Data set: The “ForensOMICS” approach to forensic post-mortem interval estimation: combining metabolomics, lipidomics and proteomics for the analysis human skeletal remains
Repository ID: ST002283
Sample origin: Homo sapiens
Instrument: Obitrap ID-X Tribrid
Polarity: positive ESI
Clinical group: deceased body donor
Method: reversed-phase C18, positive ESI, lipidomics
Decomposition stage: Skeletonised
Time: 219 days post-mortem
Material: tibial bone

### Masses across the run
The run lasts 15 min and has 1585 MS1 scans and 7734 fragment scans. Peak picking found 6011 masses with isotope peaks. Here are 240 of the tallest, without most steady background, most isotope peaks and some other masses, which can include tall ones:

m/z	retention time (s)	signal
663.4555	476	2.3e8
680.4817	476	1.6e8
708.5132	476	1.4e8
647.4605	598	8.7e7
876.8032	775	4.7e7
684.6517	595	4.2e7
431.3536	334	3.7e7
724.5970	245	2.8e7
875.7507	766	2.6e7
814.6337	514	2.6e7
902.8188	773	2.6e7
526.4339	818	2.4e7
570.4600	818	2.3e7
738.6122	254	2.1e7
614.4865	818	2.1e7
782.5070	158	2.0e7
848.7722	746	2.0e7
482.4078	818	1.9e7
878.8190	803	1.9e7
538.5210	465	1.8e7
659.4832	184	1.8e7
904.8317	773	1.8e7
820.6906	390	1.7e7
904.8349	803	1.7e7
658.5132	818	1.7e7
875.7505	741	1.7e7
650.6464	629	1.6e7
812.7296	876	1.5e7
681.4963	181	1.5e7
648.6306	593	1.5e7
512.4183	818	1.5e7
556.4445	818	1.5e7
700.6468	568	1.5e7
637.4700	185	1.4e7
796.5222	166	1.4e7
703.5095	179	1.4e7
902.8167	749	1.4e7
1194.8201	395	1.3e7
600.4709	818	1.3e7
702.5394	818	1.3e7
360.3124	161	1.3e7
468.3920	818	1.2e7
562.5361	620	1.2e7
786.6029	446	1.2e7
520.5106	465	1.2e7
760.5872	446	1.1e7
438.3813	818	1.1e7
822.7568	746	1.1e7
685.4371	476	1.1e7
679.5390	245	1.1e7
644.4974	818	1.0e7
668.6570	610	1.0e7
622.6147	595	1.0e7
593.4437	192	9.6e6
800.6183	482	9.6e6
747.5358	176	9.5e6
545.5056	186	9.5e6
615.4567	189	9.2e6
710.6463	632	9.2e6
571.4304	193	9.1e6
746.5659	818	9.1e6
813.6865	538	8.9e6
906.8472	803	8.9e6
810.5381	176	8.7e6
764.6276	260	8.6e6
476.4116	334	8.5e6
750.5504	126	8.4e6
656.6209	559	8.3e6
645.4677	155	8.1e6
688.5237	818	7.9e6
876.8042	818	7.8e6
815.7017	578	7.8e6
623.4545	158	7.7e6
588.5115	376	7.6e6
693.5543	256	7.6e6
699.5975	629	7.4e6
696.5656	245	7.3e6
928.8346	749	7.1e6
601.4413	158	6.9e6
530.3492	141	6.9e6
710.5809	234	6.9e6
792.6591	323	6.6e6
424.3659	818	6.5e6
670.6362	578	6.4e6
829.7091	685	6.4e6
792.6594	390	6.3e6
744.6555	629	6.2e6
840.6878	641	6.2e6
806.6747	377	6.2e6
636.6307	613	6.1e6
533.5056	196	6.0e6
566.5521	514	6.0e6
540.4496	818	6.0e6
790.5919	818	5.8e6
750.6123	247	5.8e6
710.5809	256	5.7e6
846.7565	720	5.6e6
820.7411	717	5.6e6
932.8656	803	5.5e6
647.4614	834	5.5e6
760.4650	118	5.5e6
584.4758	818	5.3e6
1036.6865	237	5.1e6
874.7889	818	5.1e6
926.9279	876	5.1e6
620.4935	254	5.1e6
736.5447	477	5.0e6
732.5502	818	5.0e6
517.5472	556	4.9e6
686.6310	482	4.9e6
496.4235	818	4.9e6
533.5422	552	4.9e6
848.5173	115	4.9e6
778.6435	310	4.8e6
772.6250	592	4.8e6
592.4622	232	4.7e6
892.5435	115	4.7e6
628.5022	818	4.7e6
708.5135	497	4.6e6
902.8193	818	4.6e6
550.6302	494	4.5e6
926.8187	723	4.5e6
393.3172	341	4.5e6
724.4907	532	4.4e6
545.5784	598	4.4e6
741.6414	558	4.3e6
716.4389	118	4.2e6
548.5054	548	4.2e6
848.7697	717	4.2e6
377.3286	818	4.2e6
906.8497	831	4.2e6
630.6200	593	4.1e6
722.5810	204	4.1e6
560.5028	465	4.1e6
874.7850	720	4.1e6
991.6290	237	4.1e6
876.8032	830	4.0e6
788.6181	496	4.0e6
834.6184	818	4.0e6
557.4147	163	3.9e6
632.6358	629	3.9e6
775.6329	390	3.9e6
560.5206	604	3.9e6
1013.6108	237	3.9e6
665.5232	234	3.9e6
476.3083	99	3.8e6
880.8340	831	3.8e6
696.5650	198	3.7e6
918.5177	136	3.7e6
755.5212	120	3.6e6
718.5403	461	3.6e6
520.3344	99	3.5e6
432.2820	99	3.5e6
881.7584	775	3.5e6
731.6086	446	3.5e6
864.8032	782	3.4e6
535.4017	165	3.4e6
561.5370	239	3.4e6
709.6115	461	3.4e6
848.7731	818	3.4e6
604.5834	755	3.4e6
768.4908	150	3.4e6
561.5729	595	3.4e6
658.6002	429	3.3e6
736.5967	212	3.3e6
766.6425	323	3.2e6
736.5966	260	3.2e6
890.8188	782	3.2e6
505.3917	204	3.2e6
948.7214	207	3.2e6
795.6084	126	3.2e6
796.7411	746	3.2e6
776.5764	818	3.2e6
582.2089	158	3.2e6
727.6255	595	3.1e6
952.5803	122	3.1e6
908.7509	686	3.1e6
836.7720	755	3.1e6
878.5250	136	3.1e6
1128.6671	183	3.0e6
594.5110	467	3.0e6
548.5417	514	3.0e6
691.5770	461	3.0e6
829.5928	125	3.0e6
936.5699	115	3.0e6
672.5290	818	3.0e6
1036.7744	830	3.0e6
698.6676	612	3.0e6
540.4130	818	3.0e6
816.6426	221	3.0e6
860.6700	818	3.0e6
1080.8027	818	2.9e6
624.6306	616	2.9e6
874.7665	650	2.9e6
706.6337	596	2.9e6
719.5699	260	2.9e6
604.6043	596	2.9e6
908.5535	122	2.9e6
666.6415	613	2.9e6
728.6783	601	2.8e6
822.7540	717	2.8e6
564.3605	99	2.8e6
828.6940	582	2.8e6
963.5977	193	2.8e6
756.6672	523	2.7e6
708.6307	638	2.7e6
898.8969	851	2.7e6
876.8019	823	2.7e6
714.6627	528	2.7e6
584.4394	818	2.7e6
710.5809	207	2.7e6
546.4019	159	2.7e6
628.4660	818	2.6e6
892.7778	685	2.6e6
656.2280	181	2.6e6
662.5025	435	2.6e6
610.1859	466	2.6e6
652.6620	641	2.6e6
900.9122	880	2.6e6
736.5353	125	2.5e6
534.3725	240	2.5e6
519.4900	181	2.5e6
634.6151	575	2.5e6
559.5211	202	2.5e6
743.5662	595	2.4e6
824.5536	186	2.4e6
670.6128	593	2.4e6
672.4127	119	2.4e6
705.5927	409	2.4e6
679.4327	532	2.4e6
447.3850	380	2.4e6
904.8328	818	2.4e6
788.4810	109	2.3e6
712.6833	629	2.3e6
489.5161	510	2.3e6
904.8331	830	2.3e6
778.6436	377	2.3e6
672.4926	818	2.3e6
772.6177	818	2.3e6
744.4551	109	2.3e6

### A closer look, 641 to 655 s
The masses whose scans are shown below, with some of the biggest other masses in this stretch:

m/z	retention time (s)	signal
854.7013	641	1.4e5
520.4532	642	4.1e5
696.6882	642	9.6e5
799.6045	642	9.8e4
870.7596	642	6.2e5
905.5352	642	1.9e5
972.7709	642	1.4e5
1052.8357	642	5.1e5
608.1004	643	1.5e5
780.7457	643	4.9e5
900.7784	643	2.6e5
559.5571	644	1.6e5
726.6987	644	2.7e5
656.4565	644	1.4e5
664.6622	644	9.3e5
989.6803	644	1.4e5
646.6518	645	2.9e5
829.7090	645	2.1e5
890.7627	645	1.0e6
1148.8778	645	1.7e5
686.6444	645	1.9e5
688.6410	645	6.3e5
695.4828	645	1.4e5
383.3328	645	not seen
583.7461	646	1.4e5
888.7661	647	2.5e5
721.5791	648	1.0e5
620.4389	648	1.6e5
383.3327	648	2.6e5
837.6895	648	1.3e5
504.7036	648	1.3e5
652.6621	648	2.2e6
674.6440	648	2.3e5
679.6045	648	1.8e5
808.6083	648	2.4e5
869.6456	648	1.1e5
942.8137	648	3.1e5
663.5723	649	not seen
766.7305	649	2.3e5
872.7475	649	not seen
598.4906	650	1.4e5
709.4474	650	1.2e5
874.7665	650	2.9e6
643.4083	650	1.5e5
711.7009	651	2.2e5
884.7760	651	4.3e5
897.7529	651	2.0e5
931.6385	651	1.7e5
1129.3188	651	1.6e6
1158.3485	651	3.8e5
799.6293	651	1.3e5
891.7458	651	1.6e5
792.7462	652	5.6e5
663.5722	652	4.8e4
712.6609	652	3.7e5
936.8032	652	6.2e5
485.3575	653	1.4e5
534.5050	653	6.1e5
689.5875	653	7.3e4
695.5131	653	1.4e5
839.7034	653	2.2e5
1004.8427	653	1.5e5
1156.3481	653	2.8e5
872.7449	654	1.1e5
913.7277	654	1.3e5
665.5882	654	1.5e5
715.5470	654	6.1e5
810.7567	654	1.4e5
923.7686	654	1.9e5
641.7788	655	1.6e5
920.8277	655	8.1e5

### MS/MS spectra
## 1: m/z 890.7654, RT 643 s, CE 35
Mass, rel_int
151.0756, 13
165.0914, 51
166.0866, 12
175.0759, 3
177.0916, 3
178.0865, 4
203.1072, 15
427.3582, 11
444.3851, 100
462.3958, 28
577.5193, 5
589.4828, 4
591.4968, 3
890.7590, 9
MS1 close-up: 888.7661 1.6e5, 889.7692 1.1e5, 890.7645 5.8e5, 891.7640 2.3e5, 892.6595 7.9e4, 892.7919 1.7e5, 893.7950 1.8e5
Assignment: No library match. No formula scored well. Small ions: 166.0866 C9H12NO2+, 165.0914 C10H13O2+, 151.0756 C9H11O2+.

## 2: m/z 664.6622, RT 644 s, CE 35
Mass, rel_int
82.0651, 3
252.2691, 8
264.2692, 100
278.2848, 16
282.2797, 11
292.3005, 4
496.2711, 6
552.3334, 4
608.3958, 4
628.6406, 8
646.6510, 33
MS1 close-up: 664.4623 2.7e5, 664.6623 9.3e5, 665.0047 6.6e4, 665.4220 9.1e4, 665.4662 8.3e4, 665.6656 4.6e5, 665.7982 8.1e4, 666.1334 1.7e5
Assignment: ceramide; Cer 18:1;O2/25:0; C43H85NO3; [M+H]+. Double-bond positions are not determined.
Fragment ions: 646.6510: C43H84NO2+ (H2O lost) | 628.6406: C43H82NO+ (2 H2O lost) | 282.2797: C18H36NO+ | 278.2848: C19H36N+ | 264.2692: C18H34N+ | 252.2691: C17H34N+

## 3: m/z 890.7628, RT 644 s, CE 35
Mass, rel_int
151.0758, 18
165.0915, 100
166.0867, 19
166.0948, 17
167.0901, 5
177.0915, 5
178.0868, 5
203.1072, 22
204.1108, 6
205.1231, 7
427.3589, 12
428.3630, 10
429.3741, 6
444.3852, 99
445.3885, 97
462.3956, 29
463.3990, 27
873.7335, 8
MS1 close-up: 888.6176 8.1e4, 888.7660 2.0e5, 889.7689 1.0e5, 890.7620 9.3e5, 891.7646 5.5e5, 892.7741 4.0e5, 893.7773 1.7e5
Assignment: Tentative composition C58H100NO5+. Another ion of the same compound would help confirm this. (p = 0.73).
Fragment ions: 873.7335: C58H97O5+ (NH3 lost) | 462.3956: C29H52NO3+ | 445.3885: C26H53O5+ | 444.3852: C29H50NO2+ | 429.3741: C29H49O2+ | 427.3589: C29H47O2+ | 205.1231: C13H17O2+ | 203.1072: C13H15O2+ | 178.0868: C10H12NO2+ | 177.0915: C11H13O2+ | 166.0867: C9H12NO2+ | 165.0915: C10H13O2+ | 151.0758: C9H11O2+

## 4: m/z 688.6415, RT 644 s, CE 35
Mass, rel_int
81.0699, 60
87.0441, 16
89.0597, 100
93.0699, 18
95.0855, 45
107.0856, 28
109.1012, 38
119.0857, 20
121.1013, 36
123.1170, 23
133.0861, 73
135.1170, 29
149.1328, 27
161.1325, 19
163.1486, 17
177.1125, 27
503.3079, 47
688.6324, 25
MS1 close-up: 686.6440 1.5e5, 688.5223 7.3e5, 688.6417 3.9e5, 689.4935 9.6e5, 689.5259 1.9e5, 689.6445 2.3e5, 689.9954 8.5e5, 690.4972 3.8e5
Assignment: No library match. No formula scored well. Small ions: 163.1486 C12H19+, 161.1325 C12H17+, 149.1328 C11H17+, 135.1170 C10H15+, 123.1170 C9H15+, 121.1013 C9H13+, 119.0857 C9H11+, 109.1012 C8H13+, 107.0856 C8H11+, 95.0855 C7H11+, 93.0699 C7H9+, 89.0597 C4H9O2+, 87.0441 C4H7O2+, 81.0699 C6H9+. The spectrum may be mixed.

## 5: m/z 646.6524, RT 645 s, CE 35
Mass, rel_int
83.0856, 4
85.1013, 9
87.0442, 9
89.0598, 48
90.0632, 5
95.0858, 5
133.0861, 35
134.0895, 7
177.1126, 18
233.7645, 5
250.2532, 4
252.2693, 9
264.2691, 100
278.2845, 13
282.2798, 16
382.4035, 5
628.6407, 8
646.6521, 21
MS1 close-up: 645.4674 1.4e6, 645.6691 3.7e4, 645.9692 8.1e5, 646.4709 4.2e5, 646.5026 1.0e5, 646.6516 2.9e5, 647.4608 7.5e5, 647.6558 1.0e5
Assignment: Appears at about the same time as scan 2, and the two masses fit one molecule, C43H85NO3, as [M+H]+ there and [M+H-H2O]+ here. That would make the ion C43H84NO2+.
Fragment ions: 646.6521: C43H84NO2+ (precursor) | 628.6407: C43H82NO+ (H2O lost) | 382.4035: C25H52NO+ | 282.2798: C18H36NO+ | 278.2845: C19H36N+ | 264.2691: C18H34N+ | 252.2693: C17H34N+ | 250.2532: C17H32N+ | 95.0858: C7H11+ | 87.0442: C4H7O2+ | 85.1013: C6H13+ | 83.0856: C6H11+

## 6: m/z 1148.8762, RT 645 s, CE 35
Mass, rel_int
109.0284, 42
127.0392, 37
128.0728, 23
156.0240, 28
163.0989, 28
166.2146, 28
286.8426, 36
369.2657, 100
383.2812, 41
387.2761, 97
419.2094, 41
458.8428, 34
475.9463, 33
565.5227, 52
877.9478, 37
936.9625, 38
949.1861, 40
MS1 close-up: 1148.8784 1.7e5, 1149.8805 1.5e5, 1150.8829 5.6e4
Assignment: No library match. No formula scored well. Small ions: 127.0392 C6H7O3+, 109.0284 C6H5O2+.

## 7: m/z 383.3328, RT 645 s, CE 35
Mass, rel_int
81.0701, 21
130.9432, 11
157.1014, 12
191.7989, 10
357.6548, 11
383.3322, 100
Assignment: Likely formula C27H42O ([M+H]+, ion C27H43O+). This scan alone may not settle the call. (p = 0.75).
Ranked candidates: 3,5-cholestadien-7-one, CC(C)CCCC(C)C1CCC2C3C(=O)C=C4C=CCCC4(C)C3CCC12C as [M+H]+ 0.46 | CC(C)CCCC(C)C1CCC2C3=CC=C4CC(=O)CCC4(C)C3CCC21C as [M+H]+ 0.11 | 7-Oxocholesterol, CC(C)CCCC(C)C1CCC2C3C(=O)C=C4CC(O)CCC4(C)C3CCC12C as [M+H-H2O]+ 0.04 | CC(C)CCCC(C)C1CCC2C3C(C=O)=C4C=CCCC4(C)C3CCC12C as [M+H]+ 0.04 | not listed 0.35
Fragment ions: 383.3322: C27H43O+ (precursor) | 157.1014: C12H13+ | 81.0701: C6H9+

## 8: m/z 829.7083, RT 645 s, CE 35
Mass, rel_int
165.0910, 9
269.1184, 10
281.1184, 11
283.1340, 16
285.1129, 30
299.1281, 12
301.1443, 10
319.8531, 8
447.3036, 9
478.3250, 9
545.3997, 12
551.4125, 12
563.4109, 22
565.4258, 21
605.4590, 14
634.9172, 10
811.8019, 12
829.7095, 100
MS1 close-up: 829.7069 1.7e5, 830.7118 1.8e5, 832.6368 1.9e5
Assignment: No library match. No formula scored well.

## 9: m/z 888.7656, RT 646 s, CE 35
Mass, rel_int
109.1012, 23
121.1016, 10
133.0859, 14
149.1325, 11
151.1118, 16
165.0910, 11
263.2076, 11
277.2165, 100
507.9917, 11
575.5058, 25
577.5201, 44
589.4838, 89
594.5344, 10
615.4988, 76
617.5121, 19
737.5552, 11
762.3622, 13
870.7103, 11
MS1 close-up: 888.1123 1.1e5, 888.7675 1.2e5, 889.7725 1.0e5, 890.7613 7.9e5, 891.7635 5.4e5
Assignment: Likely formula C55H98O7 ([M+NH4]+, ion C55H102NO7+). (p = 0.94). Likely class: Glycerolipids.
Fragment ions: 615.4988: C39H67O5+ | 589.4838: C37H65O5+ | 577.5201: C37H69O4+ | 575.5058: C37H67O4+ | 277.2165: C18H29O2+ | 165.0910: C10H13O2+ | 151.1118: C10H15O+ | 149.1325: C11H17+ | 121.1016: C9H13+ | 109.1012: C8H13+

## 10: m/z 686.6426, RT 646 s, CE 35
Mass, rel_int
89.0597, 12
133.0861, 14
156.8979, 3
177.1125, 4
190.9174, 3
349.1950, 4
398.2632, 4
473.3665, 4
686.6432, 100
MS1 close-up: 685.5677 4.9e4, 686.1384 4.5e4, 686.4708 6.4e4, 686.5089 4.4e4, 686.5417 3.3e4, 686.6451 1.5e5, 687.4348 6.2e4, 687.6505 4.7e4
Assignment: A weak lead: Cer 43:1;O2, C43H85NO3, [M+Na]+. Another ion of the same compound would help confirm this. (p = 0.54) The spectrum may be mixed.

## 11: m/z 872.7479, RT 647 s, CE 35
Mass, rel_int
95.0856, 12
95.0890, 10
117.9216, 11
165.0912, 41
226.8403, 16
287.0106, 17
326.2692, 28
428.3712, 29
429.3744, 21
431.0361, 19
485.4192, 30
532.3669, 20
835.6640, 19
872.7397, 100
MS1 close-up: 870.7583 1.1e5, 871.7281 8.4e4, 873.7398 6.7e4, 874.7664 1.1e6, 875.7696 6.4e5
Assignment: Tentative composition C55H99O7+. What was isolated is the M+1 isotope of that ion.

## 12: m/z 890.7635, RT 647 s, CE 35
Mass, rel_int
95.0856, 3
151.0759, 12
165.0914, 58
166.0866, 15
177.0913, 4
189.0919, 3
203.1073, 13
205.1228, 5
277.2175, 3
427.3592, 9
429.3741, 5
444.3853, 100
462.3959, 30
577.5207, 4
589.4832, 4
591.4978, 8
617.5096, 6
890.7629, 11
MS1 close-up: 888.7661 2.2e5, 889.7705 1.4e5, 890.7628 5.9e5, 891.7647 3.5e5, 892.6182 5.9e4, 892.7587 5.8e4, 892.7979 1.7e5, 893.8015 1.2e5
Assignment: Tentative composition C55H102NO7+. What was isolated is the M+2 isotope of that ion. (p = 0.74)

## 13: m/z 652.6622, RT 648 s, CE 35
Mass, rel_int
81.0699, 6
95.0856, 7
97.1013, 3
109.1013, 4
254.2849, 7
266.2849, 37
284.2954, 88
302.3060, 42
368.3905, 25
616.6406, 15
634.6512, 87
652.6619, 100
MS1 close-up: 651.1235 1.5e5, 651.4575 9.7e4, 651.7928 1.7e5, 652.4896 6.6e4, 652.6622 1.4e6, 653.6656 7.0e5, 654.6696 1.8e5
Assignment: C42H85NO3, seen as [M+H]+: Cer 42:0;O2. Only the total of carbons and double bonds is known.
Fragment ions: 652.6619: C42H86NO3+ (precursor) | 634.6512: C42H84NO2+ (H2O lost) | 616.6406: C42H82NO+ (2 H2O lost) | 302.3060: C18H40NO2+ | 284.2954: C18H38NO+ | 266.2849: C18H36N+ | 254.2849: C17H36N+ | 109.1013: C8H13+ | 97.1013: C7H13+ | 95.0856: C7H11+

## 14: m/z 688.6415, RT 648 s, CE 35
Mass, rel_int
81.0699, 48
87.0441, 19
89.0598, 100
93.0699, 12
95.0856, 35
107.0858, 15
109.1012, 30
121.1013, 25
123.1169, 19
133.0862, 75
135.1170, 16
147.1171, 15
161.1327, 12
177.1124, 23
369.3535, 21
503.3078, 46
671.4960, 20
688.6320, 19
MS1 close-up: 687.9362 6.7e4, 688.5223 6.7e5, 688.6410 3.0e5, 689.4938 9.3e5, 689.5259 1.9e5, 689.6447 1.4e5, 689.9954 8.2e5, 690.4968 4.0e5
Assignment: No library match. No formula scored well. Small ions: 161.1327 C12H17+, 147.1171 C11H15+, 135.1170 C10H15+, 123.1169 C9H15+, 121.1013 C9H13+, 109.1012 C8H13+, 107.0858 C8H11+, 95.0856 C7H11+, 93.0699 C7H9+, 89.0598 C4H9O2+, 87.0441 C4H7O2+, 81.0699 C6H9+. The spectrum may be mixed.

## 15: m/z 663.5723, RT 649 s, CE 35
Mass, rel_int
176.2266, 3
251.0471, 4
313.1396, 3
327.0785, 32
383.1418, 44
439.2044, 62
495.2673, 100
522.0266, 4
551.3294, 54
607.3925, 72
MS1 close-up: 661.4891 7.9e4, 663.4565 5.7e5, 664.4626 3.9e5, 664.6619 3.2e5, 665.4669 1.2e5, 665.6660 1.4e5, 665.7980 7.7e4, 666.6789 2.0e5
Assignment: The ion is C45H75O3+. This scan alone may not settle the call. Much of the strong signal is not assigned to this ion.

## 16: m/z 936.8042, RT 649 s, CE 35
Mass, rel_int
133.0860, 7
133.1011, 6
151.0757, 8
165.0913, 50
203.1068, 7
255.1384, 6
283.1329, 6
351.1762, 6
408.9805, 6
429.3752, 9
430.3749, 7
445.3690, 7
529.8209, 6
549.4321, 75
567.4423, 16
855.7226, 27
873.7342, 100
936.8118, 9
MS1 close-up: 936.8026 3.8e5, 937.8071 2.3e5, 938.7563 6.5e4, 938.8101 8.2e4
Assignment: Tentative composition C60H106NO6+. (p = 0.79).
Fragment ions: 936.8118: C60H106NO6+ (precursor) | 873.7342: C58H97O5+ | 855.7226: C58H95O4+ | 567.4423: C37H59O4+ | 549.4321: C37H57O3+ | 445.3690: C29H49O3+ | 283.1329: C18H19O3+ | 255.1384: C17H19O2+ | 203.1068: C13H15O2+ | 165.0913: C10H13O2+ | 151.0757: C9H11O2+

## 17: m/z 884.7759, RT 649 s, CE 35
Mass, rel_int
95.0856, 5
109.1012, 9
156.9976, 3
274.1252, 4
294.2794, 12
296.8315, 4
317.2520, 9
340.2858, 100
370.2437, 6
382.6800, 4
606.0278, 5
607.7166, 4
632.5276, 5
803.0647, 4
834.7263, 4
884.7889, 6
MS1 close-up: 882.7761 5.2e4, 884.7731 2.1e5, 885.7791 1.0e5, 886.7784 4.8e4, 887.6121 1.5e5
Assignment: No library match. No formula scored well. Small ions: 109.1012 C8H13+, 95.0856 C7H11+.

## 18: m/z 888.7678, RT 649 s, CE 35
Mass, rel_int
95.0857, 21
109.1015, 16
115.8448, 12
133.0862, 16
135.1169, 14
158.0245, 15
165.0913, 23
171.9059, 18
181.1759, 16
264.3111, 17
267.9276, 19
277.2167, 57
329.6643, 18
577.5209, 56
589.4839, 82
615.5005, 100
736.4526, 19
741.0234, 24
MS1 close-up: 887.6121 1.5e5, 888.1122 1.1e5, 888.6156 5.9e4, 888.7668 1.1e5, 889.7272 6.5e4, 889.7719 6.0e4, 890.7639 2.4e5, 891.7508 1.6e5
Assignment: Tentative composition C55H102NO7+.
Fragment ions: 615.5005: C39H67O5+ | 589.4839: C37H65O5+ | 577.5209: C37H69O4+ | 277.2167: C18H29O2+ | 165.0913: C10H13O2+ | 135.1169: C10H15+ | 109.1015: C8H13+ | 95.0857: C7H11+

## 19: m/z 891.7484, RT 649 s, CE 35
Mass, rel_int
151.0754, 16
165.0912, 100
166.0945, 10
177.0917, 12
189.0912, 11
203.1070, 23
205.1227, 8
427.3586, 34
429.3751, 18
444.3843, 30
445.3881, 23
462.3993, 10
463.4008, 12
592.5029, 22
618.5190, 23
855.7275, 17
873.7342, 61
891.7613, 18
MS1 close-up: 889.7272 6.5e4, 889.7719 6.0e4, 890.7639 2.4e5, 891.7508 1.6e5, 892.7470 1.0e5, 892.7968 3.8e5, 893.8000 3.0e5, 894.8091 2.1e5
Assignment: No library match. No formula scored well. Mass differences fit 2 H2O to 855.7275. Small ions: 165.0912 C10H13O2+.

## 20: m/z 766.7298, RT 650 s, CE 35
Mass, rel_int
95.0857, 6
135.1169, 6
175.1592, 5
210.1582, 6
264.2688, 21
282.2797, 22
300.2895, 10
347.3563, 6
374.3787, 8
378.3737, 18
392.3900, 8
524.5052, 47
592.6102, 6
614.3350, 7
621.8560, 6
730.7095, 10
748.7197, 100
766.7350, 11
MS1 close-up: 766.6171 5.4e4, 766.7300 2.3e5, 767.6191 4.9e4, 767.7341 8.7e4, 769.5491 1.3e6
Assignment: Likely formula C48H95NO5 ([M+H]+, ion C48H96NO5+). (p = 0.96). Likely class: Sphingolipids.
Ranked candidates for C48H95NO5 [M+H]+: CCCCCCCCCCCCCCC(=O)OCCCCCCCCCCCCCCCCCC(=O)NC(CO)C(O)CCCCCCCCCCCC 0.13 | CCCCCCCCCCCCCCC(=O)OCCCCCCCCCCCCCCCC(=O)NC(CO)C(O)CCCCCCCCCCCCCC 0.05 | CCCCCCCCCCCCCCC(=O)OCCCCCCCCCCCCCCCCC(=O)NC(CO)C(O)CCCCCCCCCCCCC 0.04 | not listed 0.78
Fragment ions: 766.7350: C48H96NO5+ (precursor) | 748.7197: C48H94NO4+ (H2O lost) | 730.7095: C48H92NO3+ (2 H2O lost) | 524.5052: C33H66NO3+ | 392.3900: C26H50NO+ | 378.3737: C25H48NO+ | 374.3787: C26H48N+ | 300.2895: C18H38NO2+ | 282.2797: C18H36NO+ | 264.2688: C18H34N+ | 135.1169: C10H15+ | 95.0857: C7H11+

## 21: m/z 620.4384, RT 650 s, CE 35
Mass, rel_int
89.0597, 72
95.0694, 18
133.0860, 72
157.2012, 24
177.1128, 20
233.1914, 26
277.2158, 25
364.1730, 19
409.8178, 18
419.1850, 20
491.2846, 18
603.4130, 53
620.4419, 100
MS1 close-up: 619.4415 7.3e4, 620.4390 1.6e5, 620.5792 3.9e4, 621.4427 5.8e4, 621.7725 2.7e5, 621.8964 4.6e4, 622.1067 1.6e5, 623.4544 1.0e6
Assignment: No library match. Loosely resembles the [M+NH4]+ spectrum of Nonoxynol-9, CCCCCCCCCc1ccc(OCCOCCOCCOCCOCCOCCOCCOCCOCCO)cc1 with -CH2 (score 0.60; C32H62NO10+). No formula scored well. Small ions: 89.0597 C4H9O2+.

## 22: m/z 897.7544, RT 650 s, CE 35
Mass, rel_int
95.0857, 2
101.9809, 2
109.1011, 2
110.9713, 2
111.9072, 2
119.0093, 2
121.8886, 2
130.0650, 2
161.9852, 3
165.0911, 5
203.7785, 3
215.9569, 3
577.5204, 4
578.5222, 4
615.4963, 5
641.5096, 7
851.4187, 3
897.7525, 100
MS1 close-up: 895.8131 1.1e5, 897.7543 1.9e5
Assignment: The ion is C55H102NaO7+. This scan alone may not settle the call.

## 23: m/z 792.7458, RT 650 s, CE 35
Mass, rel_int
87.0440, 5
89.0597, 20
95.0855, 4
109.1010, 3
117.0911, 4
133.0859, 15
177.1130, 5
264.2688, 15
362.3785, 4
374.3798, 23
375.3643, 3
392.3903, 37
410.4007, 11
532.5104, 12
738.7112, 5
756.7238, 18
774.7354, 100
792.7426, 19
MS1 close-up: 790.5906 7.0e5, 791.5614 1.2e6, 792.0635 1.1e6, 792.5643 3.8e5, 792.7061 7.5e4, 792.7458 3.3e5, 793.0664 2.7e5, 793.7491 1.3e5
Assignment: A weak lead: Cer 50:2;O4, C50H97NO5, [M+H]+. (p = 0.66) The spectrum may be mixed.
Fragment ions: 792.7426: C50H98NO5+ (precursor) | 774.7354: C50H96NO4+ (H2O lost) | 756.7238: C50H94NO3+ (2 H2O lost) | 738.7112: C50H92NO2+ (3 H2O lost) | 532.5104: C35H66NO2+ | 410.4007: C26H52NO2+ | 392.3903: C26H50NO+ | 374.3798: C26H48N+ | 264.2688: C18H34N+ | 95.0855: C7H11+ | 87.0440: C4H7O2+

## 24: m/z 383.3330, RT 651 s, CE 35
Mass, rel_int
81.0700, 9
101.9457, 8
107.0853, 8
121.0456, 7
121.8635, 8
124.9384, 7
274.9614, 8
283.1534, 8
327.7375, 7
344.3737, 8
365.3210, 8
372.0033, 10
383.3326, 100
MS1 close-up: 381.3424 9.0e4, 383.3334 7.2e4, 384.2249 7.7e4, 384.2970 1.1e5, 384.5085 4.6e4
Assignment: The ion is C27H43O+. This scan alone may not settle the call.

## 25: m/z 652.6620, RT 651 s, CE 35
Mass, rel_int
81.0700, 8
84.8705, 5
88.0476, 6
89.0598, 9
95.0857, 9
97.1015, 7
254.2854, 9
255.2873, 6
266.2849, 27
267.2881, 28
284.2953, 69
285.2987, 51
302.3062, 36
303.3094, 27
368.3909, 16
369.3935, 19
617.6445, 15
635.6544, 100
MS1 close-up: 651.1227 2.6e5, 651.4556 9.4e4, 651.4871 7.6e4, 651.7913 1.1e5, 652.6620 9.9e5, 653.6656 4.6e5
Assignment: The ion is C42H86NO3+.

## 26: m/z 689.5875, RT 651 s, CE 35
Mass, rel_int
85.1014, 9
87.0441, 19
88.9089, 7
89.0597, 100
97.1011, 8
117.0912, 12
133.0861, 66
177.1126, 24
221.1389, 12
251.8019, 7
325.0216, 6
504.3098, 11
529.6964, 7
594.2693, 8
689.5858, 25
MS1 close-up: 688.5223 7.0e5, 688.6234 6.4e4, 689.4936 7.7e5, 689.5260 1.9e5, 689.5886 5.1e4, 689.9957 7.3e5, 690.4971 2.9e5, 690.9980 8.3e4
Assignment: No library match. No formula scored well. Small ions: 117.0912 C6H13O2+, 97.1011 C7H13+, 89.0597 C4H9O2+, 87.0441 C4H7O2+, 85.1014 C6H13+. The spectrum may be mixed.

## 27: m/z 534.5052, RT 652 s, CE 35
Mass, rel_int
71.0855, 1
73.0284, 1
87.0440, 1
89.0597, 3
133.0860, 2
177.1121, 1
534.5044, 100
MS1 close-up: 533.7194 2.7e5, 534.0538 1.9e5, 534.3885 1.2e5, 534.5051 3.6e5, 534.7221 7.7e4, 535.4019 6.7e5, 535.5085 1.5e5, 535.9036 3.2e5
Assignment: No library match. No formula scored well. Small ions: 89.0597 C4H9O2+, 87.0440 C4H7O2+, 73.0284 C3H5O2+, 71.0855 C5H11+. The spectrum may be mixed.

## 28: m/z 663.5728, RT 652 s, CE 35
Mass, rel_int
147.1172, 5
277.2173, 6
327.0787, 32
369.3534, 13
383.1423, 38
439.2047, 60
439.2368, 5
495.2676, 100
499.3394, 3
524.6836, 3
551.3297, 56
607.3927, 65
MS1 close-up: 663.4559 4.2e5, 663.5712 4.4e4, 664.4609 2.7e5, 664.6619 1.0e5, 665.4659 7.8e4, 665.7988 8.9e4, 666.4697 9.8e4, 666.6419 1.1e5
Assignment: The ion is C45H75O3+. This scan alone may not settle the call. Much of the strong signal is not assigned to this ion. The spectrum may be mixed.

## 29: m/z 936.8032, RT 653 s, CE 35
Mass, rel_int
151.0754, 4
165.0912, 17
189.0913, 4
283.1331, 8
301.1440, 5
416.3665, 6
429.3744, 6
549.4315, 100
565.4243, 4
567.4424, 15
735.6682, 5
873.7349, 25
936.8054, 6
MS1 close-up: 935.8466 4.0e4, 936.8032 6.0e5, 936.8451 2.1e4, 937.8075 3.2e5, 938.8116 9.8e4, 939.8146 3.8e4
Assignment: Tentative composition C60H106NO6+. (p = 0.69).
Fragment ions: 936.8054: C60H106NO6+ (precursor) | 873.7349: C58H97O5+ | 735.6682: C50H87O3+ | 567.4424: C37H59O4+ | 549.4315: C37H57O3+ | 429.3744: C29H49O2+ | 301.1440: C18H21O4+ | 283.1331: C18H19O3+ | 189.0913: C12H13O2+ | 165.0912: C10H13O2+

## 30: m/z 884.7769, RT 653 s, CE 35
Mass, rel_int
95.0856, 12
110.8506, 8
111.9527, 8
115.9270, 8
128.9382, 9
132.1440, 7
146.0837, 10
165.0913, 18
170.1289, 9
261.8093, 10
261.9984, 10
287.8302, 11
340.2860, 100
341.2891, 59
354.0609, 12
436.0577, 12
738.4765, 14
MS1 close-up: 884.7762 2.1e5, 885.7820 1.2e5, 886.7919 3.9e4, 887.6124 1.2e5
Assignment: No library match. No formula scored well. Small ions: 170.1289 C8H16N3O+, 165.0913 C10H13O2+, 95.0856 C7H11+.

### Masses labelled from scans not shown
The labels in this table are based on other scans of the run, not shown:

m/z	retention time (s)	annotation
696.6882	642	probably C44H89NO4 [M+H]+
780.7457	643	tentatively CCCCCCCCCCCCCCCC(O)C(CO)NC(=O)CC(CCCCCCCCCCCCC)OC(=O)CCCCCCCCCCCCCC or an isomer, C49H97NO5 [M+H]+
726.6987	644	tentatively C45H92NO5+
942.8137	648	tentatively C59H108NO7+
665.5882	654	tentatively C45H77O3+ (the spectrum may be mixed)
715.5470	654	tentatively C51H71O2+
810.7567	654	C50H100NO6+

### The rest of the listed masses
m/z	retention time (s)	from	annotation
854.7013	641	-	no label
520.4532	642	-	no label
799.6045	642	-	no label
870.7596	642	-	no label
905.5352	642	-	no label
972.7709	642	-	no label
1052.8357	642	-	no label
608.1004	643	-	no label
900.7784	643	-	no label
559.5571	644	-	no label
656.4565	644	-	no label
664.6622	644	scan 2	Cer 18:1;O2/25:0, C43H85NO3 [M+H]+
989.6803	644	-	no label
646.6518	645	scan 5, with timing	probably [M+H-H2O]+ of the molecule that gives 664.6622 (Cer 18:1;O2/25:0)
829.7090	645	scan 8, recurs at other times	no label (perhaps background, or a peak's tail)
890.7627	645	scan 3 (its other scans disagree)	tentatively C58H100NO5+
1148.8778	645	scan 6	no label
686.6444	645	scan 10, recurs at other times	tentatively Cer 43:1;O2, C43H85NO3 [M+Na]+ (the spectrum may be mixed) (perhaps background, or a peak's tail)
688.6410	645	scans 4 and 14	no label
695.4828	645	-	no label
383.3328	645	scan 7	probably C27H42O [M+H]+ (not in the survey scan, so doubtful)
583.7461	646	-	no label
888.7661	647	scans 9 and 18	probably C55H98O7 [M+NH4]+
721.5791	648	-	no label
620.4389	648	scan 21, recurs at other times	no label (perhaps background, or a peak's tail)
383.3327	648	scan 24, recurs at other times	probably C27H43O+ (perhaps background, or a peak's tail)
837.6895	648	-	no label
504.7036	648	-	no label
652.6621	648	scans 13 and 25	putatively Cer 42:0;O2, C42H85NO3 [M+H]+
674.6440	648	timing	probably [M+Na]+ of the molecule that gives 652.6621 (putatively Cer 42:0;O2)
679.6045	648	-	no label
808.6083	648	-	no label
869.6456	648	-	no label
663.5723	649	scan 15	probably C45H75O3+ (the spectrum may be mixed) (not in the survey scan, so doubtful)
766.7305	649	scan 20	probably C48H95NO5 [M+H]+
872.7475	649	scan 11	perhaps an isotope peak of C55H99O7+ (not in the survey scan, so doubtful)
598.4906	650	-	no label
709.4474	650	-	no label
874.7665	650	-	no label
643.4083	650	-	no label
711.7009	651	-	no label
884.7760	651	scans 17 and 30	no label
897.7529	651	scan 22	probably C55H102NaO7+
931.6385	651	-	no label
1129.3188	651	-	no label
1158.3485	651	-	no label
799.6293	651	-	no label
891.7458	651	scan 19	no label
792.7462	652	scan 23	tentatively Cer 50:2;O4, C50H97NO5 [M+H]+ (the spectrum may be mixed)
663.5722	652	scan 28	probably C45H75O3+ (the spectrum may be mixed)
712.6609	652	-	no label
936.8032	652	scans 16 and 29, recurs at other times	tentatively C60H106NO6+ (perhaps background, or a peak's tail)
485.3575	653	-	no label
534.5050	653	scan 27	no label
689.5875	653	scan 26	no label
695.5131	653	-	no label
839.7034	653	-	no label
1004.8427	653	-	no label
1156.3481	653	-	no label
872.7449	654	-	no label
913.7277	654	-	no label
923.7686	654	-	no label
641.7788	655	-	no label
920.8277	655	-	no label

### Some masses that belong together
- At 644 s, 2 masses probably come from one molecule, Cer 18:1;O2/25:0 (C43H85NO3): 664.6622 [M+H]+ and 646.6518 [M+H-H2O]+.
- At 648 s, 2 masses probably come from one molecule, putatively Cer 42:0;O2 (C42H85NO3): 652.6621 [M+H]+ and 674.6440 [M+Na]+.